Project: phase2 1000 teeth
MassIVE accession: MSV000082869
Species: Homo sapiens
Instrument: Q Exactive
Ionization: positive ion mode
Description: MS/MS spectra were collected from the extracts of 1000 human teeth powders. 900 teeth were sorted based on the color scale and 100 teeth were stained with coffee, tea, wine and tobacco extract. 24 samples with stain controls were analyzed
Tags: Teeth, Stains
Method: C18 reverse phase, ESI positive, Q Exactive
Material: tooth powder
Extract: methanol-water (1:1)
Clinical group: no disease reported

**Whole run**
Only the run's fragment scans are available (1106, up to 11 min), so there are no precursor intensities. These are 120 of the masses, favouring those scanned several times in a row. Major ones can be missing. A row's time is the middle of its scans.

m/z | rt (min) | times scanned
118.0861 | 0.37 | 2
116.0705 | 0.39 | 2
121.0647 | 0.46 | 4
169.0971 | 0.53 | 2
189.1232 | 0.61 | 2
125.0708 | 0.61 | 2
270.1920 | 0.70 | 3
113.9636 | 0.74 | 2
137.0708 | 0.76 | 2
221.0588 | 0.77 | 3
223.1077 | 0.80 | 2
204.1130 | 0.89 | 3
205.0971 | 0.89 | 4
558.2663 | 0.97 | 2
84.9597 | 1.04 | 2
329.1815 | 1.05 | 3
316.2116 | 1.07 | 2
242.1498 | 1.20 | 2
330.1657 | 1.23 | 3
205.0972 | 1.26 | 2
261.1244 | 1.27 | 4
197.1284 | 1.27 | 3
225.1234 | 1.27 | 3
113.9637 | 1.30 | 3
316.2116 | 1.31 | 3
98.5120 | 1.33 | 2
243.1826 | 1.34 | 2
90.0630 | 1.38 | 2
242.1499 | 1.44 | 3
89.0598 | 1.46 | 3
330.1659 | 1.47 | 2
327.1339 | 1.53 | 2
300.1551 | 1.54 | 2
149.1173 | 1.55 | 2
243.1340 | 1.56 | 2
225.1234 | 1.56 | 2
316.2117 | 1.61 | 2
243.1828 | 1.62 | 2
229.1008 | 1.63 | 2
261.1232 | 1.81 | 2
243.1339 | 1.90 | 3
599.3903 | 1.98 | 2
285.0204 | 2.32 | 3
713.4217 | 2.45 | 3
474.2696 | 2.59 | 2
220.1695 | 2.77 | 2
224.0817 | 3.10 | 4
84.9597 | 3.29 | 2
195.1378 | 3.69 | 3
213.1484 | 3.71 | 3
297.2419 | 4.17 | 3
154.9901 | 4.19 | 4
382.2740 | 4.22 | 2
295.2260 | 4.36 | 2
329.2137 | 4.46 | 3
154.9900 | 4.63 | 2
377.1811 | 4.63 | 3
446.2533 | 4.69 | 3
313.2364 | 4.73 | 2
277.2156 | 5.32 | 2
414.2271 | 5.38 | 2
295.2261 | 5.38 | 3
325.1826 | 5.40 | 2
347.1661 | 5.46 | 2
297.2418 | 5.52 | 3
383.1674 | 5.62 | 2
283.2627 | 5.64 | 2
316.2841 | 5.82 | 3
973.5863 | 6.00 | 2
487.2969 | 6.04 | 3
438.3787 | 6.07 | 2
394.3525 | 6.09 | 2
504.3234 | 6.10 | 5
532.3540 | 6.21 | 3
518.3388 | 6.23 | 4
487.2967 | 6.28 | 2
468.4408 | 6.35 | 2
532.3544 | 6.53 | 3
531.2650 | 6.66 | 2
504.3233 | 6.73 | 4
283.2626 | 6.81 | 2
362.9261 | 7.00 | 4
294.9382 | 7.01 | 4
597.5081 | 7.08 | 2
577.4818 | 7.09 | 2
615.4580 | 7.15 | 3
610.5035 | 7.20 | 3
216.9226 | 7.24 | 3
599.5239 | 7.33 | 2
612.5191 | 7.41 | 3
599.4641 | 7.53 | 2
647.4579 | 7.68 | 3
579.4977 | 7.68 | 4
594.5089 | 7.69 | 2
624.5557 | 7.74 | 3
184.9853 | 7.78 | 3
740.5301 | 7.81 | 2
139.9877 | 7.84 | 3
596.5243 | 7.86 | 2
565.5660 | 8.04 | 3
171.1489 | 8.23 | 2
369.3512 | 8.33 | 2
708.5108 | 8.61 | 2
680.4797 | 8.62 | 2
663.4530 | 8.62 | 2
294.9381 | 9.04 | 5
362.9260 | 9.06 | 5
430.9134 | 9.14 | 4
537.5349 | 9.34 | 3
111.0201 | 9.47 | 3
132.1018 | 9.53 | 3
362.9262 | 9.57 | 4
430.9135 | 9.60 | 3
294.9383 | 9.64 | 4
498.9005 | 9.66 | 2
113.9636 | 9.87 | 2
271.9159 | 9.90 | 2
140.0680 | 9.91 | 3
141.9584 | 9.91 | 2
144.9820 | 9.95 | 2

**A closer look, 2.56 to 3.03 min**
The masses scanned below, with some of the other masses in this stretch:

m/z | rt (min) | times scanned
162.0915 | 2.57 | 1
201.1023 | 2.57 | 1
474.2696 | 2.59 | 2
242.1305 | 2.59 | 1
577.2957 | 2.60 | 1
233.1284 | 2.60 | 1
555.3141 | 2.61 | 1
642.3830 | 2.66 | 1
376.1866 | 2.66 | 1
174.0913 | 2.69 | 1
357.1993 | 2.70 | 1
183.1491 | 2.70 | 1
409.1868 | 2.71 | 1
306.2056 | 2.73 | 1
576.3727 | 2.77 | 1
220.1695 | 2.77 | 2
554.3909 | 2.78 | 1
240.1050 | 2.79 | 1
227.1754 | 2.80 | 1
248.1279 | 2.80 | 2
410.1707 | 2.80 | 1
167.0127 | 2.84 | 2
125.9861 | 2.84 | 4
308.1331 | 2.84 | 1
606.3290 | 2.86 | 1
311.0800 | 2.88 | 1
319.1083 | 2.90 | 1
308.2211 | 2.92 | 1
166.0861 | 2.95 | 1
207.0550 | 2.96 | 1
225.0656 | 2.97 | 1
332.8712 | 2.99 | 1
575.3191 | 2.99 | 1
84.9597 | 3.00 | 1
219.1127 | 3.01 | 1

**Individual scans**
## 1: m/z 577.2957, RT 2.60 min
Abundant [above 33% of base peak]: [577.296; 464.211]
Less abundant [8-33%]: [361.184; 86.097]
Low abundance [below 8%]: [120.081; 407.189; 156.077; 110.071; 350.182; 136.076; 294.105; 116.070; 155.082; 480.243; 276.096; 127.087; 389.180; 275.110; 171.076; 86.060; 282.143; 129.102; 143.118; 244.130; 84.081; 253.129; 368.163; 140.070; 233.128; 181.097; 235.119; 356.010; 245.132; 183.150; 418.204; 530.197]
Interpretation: Likely formula C25H42N6O8 ([M+Na]+, ion C25H42N6NaO8+). Estimated probability 0.82.
Fragment ions: 577.296 C25H42N6NaO8+ precursor; 480.243 C20H35N5NaO7+ (C5H7NO lost); 464.211 C19H31N5NaO7+; 156.077 C6H10N3O2+; 155.082 C7H11N2O2+; 136.076 C8H10NO+; 120.081 C8H10N+; 116.070 C5H10NO2+; 110.071 C5H8N3+; 86.097 C5H12N+

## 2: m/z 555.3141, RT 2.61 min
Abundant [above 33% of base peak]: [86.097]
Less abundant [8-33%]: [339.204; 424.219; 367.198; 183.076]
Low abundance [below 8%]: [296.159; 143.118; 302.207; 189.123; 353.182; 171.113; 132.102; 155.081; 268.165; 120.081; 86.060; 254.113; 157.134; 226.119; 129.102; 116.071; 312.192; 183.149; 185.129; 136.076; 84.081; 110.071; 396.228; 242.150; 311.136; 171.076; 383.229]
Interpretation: Comes out with scan 1, and the two masses fit one molecule, C25H42N6O8, as [M+Na]+ there and [M+H]+ here. That would make the ion C25H43N6O8+.
Fragment ions: 424.219 C19H30N5O6+; 367.198 C17H27N4O5+; 353.182 C16H25N4O5+; 339.204 C16H27N4O4+; 302.207 C14H28N3O4+; 296.159 C14H22N3O4+; 268.165 C13H22N3O3+; 189.123 C8H17N2O3+; 183.076 C8H11N2O3+; 171.113 C8H15N2O2+; 155.081 C7H11N2O2+; 143.118 C7H15N2O+; 132.102 C6H14NO2+; 120.081 C8H10N+; 86.097 C5H12N+; 86.060 C4H8NO+

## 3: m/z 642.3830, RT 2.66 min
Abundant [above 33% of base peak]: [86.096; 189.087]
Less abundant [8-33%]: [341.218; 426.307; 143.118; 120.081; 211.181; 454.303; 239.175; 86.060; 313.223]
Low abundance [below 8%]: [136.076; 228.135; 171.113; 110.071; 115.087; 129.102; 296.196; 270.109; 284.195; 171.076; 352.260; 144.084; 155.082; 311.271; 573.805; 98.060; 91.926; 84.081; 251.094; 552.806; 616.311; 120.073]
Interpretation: Likely formula C29H51N7O9 ([M+H]+, ion C29H52N7O9+). Estimated probability 0.76.
Fragment ions: 352.260 C19H34N3O3+; 313.223 C15H29N4O3+; 239.175 C13H23N2O2+; 228.135 C10H18N3O3+; 211.181 C12H23N2O+; 189.087 C7H13N2O4+; 171.113 C8H15N2O2+; 171.076 C7H11N2O3+; 155.082 C7H11N2O2+; 143.118 C7H15N2O+; 136.076 C8H10NO+; 129.102 C6H13N2O+; 120.081 C8H10N+; 115.087 C5H11N2O+; 110.071 C5H8N3+; 98.060 C5H8NO+; 86.096 C5H12N+; 86.060 C4H8NO+

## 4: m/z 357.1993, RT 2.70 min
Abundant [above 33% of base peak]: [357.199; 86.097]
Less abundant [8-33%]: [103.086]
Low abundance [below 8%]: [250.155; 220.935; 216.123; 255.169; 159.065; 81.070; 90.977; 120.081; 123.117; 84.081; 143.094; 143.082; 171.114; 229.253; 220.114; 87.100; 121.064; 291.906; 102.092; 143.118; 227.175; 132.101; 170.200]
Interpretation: Fragments with one fitting formula: 123.117 C9H15+, 120.081 C8H10N+, 103.086 C4H11N2O+, 86.097 C5H12N+, 81.070 C6H9+. Commonly read as 86.097 (leucine or isoleucine immonium), though other structures fit.

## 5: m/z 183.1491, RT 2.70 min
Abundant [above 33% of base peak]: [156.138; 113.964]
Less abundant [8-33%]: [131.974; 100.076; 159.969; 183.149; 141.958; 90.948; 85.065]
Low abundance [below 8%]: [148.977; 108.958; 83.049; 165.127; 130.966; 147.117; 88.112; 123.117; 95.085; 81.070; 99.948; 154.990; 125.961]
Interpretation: Composition C10H19N2O+; not identified further. This scan alone may not settle the call.

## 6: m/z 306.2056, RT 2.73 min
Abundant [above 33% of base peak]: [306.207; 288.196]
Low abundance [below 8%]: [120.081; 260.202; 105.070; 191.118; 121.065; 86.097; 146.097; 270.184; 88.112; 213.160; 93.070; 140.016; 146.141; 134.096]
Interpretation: Composition C18H28NO3+; not identified further. Estimated probability 1.00.
Fragment ions: 306.207 C18H28NO3+ precursor; 288.196 C18H26NO2+ (H2O lost); 260.202 C17H26NO+ (CH2O2 lost); 120.081 C8H10N+

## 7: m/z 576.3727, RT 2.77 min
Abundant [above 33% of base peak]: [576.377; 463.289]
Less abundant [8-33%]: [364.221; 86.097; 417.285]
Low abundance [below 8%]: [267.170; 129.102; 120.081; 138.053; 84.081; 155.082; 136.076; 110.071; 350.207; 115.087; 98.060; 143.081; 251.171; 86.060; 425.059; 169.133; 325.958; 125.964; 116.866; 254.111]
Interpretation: Likely formula C28H51N5O6 ([M+Na]+, ion C28H51N5NaO6+). Another ion of the same compound would help confirm this. Estimated probability 0.92.
Fragment ions: 576.377 C28H51N5NaO6+ precursor; 364.221 C17H31N3NaO4+; 350.207 C18H28N3O4+; 267.170 C14H23N2O3+; 155.082 C7H11N2O2+; 138.053 C5H9NNaO2+; 136.076 C8H10NO+; 129.102 C6H13N2O+; 120.081 C8H10N+; 110.071 C5H8N3+; 86.097 C5H12N+; 84.081 C5H10N+

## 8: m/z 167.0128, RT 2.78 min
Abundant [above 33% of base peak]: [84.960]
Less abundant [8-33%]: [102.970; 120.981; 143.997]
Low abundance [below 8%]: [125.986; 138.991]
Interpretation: Likely inorganic or metal-containing ion. Estimated probability 0.80.

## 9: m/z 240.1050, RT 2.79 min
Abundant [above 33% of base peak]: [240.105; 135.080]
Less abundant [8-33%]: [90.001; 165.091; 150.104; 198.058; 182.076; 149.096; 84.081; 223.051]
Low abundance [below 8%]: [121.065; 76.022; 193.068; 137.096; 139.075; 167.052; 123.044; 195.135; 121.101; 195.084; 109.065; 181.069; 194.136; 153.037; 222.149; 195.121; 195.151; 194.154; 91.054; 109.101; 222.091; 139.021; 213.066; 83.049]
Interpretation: Tentative composition C12H18NO2S+. Estimated probability 0.53.
Fragment ions: 240.105 C12H18NO2S+ precursor; 198.058 C9H12NO2S+ (C3H6 lost); 195.084 C11H15OS+ (CH3NO lost); 193.068 C11H13OS+ (CH5NO lost); 182.076 C10H14OS+•; 181.069 C10H13OS+ (C2H5NO lost); 167.052 C9H11OS+ (C3H7NO lost); 165.091 C10H13O2+ (C2H5NS lost); 150.104 C10H14O+•; 149.096 C10H13O+ (C2H5NOS lost); 139.075 C8H11O2+; 137.096 C9H13O+; 135.080 C9H11O+; 123.044 C7H7O2+; 121.101 C9H13+; 121.065 C8H9O+; 109.065 C7H9O+; 90.001 C2H4NOS+; 84.081 C5H10N+; 76.022 C2H6NS+

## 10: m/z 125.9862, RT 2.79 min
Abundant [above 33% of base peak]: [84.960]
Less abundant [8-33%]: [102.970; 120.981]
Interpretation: Probably not a sample metabolite as such: calcium adduct ion, CaC3H4NO2+. Estimated probability 0.65.

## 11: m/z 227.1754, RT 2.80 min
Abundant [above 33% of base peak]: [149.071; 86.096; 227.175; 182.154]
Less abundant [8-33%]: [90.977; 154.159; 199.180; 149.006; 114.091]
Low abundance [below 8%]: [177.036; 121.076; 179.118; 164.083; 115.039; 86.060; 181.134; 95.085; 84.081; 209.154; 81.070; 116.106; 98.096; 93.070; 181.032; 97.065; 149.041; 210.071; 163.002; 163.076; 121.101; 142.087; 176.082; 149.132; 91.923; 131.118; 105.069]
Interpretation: Likely formula C12H22N2O2 ([M+H]+, ion C12H23N2O2+). Estimated probability 0.87. Likely class: Carboxylic acids and derivatives.
Fragment ions: 227.175 C12H23N2O2+ precursor; 199.180 C11H23N2O+ (CO lost); 182.154 C11H20NO+ (CH3NO lost); 179.118 C10H15N2O+; 154.159 C10H20N+ (C2H3NO2 lost); 121.076 C7H9N2+; 114.091 C6H12NO+; 86.096 C5H12N+
Possible structures for C12H22N2O2 [M+H]+ (probability): 41% Cyclo(L-leucyl-leucyl), CC(C)CC1NC(=O)C(CC(C)C)NC1=O; 7% Cyclo-(Leu-Ile), CCC(C)C1N=C(O)C(CC(C)C)N=C1O; 6% cyclo(L-isoleucyl-isoleucyl), CCC(C)C1NC(=O)C(C(C)CC)NC1=O; 46% something else

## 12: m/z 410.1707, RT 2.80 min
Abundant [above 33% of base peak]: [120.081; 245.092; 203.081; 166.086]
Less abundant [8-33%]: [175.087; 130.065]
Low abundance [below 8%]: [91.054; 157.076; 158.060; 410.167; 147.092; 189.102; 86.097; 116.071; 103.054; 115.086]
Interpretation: Likely formula C22H23N3O5 ([M+H]+, ion C22H24N3O5+). Estimated probability 0.81.
Fragment ions: 410.167 C22H24N3O5+ precursor; 245.092 C13H13N2O3+; 203.081 C11H11N2O2+; 175.087 C10H11N2O+; 166.086 C9H12NO2+; 157.076 C10H9N2+; 130.065 C9H8N+; 120.081 C8H10N+; 91.054 C7H7+
Possible structures for C22H23N3O5 [M+H]+ (probability): 17% O=C(CC1NC(=O)C(Cc2ccccc2)NC1=O)NC(Cc1ccccc1)C(=O)O (in silico); 83% something else

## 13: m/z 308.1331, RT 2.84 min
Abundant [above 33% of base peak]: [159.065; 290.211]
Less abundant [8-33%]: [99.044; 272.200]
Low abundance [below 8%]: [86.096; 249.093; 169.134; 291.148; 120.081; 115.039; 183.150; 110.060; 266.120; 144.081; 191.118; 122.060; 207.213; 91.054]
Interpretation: Likely formula C12H18O8 ([M+NH4]+, ion C12H22NO8+). This scan alone may not settle the call. Estimated probability 0.92.
Fragment ions: 159.065 C7H11O4+; 99.044 C5H7O2+
Possible structures for C12H18O8 [M+NH4]+ (probability): 10% 2,3-diacetyloxypropyl 2-acetyloxypropanoate, CC(=O)OCC(COC(=O)C(C)OC(C)=O)OC(C)=O; 7% 2-(3-acetyloxypropanoyloxy)ethyl 3-acetyloxypropanoate, CC(=O)OCCC(=O)OCCOC(=O)CCOC(C)=O; 3% CC(=O)OCC(COC(C)=O)OC(=O)C(C)OC(C)=O (in silico); 3% 5-(1,3-diacetyloxypropan-2-yloxy)-5-oxopentanoic acid, CC(=O)OCC(COC(C)=O)OC(=O)CCCC(=O)O; 77% something else

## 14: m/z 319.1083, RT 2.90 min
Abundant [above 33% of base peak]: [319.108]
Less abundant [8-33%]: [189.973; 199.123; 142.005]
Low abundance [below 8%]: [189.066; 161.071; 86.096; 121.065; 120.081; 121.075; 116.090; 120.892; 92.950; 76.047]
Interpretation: Fragments with one fitting formula: 121.065 C8H9O+, 120.081 C8H10N+, 86.096 C5H12N+. Commonly read as 86.096 (leucine or isoleucine immonium), though other structures fit.

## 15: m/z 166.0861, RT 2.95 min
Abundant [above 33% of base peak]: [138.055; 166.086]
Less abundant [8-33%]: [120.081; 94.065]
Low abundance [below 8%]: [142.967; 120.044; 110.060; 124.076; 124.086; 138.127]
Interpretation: [M+H]+ of C9H11NO2; best candidate, uncertain: benzocaine, CCOC(=O)c1ccc(N)cc1. Estimated probability 0.67.
Fragment ions: 166.086 C9H12NO2+ precursor; 138.055 C7H8NO2+ (C2H4 lost); 120.081 C8H10N+ (CH2O2 lost); 120.044 C7H6NO+ (C2H6O lost); 94.065 C6H8N+ (C3H4O2 lost)
Possible structures for C9H11NO2 [M+H]+ (probability): 67% benzocaine, CCOC(=O)c1ccc(N)cc1; 10% Ethyl 3-aminobenzoate, CCOC(=O)c1cccc(N)c1; 23% something else

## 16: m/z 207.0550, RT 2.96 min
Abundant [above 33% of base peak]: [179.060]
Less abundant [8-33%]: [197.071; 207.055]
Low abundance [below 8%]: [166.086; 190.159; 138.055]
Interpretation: Likely phenazine-1-carboxylic acid, O=C(O)c1cccc2nc3ccccc3nc12 (C13H8N2O2, [M+H-H2O]+). Estimated probability 0.87.
Fragment ions: 207.055 C13H7N2O+ precursor; 179.060 C12H7N2+ (CO lost)
Possible structures for C13H8N2O2 [M+H-H2O]+ (probability): 87% phenazine-1-carboxylic acid, O=C(O)c1cccc2nc3ccccc3nc12; 13% something else

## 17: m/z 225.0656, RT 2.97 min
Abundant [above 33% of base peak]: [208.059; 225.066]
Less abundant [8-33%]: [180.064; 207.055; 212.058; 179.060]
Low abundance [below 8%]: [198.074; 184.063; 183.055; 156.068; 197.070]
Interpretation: Appears at about the same time as scan 16, and the two masses fit one molecule, C13H8N2O2, as [M+H-H2O]+ there and [M+H]+ here. Likely phenazine-1-carboxylic acid, O=C(O)c1cccc2nc3ccccc3nc12 (C13H8N2O2, [M+H]+).

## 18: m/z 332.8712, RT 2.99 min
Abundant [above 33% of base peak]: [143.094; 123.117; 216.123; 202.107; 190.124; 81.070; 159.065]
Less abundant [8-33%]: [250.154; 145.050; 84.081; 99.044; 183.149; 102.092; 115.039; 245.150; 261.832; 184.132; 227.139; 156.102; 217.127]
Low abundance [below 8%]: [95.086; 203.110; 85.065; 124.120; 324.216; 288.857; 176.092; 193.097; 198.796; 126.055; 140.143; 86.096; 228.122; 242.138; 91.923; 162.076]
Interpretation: Fragments with one fitting formula: 123.117 C9H15+, 115.039 C5H7O3+, 102.092 C5H12NO+, 99.044 C5H7O2+, 95.086 C7H11+, 84.081 C5H10N+, 81.070 C6H9+. Commonly read as 84.081 (lysine or pipecolate immonium), though other structures fit.

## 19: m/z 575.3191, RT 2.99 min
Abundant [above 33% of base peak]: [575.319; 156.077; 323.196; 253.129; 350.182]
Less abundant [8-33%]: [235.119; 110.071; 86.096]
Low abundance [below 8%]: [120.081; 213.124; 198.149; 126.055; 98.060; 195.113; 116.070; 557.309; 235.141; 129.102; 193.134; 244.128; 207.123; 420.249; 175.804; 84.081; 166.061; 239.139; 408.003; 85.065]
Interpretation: Likely formula C28H42N6O7 ([M+H]+, ion C28H43N6O7+). Estimated probability 0.86. Likely class: Polypeptides.
Fragment ions: 575.319 C28H43N6O7+ precursor; 350.182 C16H24N5O4+; 323.196 C17H27N2O4+; 235.119 C11H15N4O2+; 213.124 C10H17N2O3+; 198.149 C11H20NO2+; 195.113 C10H15N2O2+; 156.077 C6H10N3O2+; 126.055 C6H8NO2+; 120.081 C8H10N+; 116.070 C5H10NO2+; 110.071 C5H8N3+; 98.060 C5H8NO+; 86.096 C5H12N+

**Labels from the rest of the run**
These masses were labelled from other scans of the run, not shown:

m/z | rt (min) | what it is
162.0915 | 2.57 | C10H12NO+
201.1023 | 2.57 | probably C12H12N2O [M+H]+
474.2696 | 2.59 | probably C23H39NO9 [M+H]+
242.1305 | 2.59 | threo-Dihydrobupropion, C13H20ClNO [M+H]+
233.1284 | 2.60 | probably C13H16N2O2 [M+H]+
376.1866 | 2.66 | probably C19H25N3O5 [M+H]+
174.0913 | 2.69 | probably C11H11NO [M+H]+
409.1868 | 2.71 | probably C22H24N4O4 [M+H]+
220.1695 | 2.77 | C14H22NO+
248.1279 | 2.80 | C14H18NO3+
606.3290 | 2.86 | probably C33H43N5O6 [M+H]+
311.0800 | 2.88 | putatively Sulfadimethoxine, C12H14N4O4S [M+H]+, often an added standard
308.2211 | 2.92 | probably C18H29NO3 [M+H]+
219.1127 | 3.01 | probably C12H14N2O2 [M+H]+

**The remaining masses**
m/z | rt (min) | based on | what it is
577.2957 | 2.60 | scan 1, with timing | probably [M+Na]+ of the molecule that gives 555.3141 (C25H42N6O8)
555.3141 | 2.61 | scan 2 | probably C25H42N6O8 [M+H]+
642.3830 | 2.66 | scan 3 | probably C29H51N7O9 [M+H]+
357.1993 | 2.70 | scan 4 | not assigned
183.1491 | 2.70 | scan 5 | probably C10H19N2O+
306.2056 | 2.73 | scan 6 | C18H28NO3+
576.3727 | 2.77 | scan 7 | probably C28H51N5O6 [M+Na]+
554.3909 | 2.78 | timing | probably [M+H]+ of the molecule that gives 576.3727 (C28H51N5O6)
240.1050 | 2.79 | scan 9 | tentatively C12H18NO2S+
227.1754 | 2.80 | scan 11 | probably C12H22N2O2 [M+H]+
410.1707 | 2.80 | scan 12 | probably C22H23N3O5 [M+H]+
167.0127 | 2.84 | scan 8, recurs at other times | probably an inorganic or metal-containing ion (perhaps background, or a peak's tail)
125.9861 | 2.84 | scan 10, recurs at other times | probably a calcium adduct ion (perhaps background, or a peak's tail)
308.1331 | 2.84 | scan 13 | probably C12H18O8 [M+NH4]+
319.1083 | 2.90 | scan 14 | not assigned
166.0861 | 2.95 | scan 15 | tentatively benzocaine, C9H11NO2 [M+H]+
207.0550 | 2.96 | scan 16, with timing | probably [M+H-H2O]+ of the molecule that gives 225.0656 (likely phenazine-1-carboxylic acid)
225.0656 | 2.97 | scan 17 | likely phenazine-1-carboxylic acid, C13H8N2O2 [M+H]+
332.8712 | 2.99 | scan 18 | not assigned
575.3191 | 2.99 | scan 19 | probably C28H42N6O7 [M+H]+
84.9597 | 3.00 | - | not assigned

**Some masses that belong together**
- At 2.61 min, 2 masses probably come from one molecule, C25H42N6O8: 555.3141 [M+H]+ and 577.2957 [M+Na]+.
- At 2.77 min, 2 masses probably come from one molecule, C28H51N5O6: 576.3727 [M+Na]+ and 554.3909 [M+H]+.
- At 2.97 min, 2 masses probably come from one molecule, likely phenazine-1-carboxylic acid (C13H8N2O2): 225.0656 [M+H]+ and 207.0550 [M+H-H2O]+.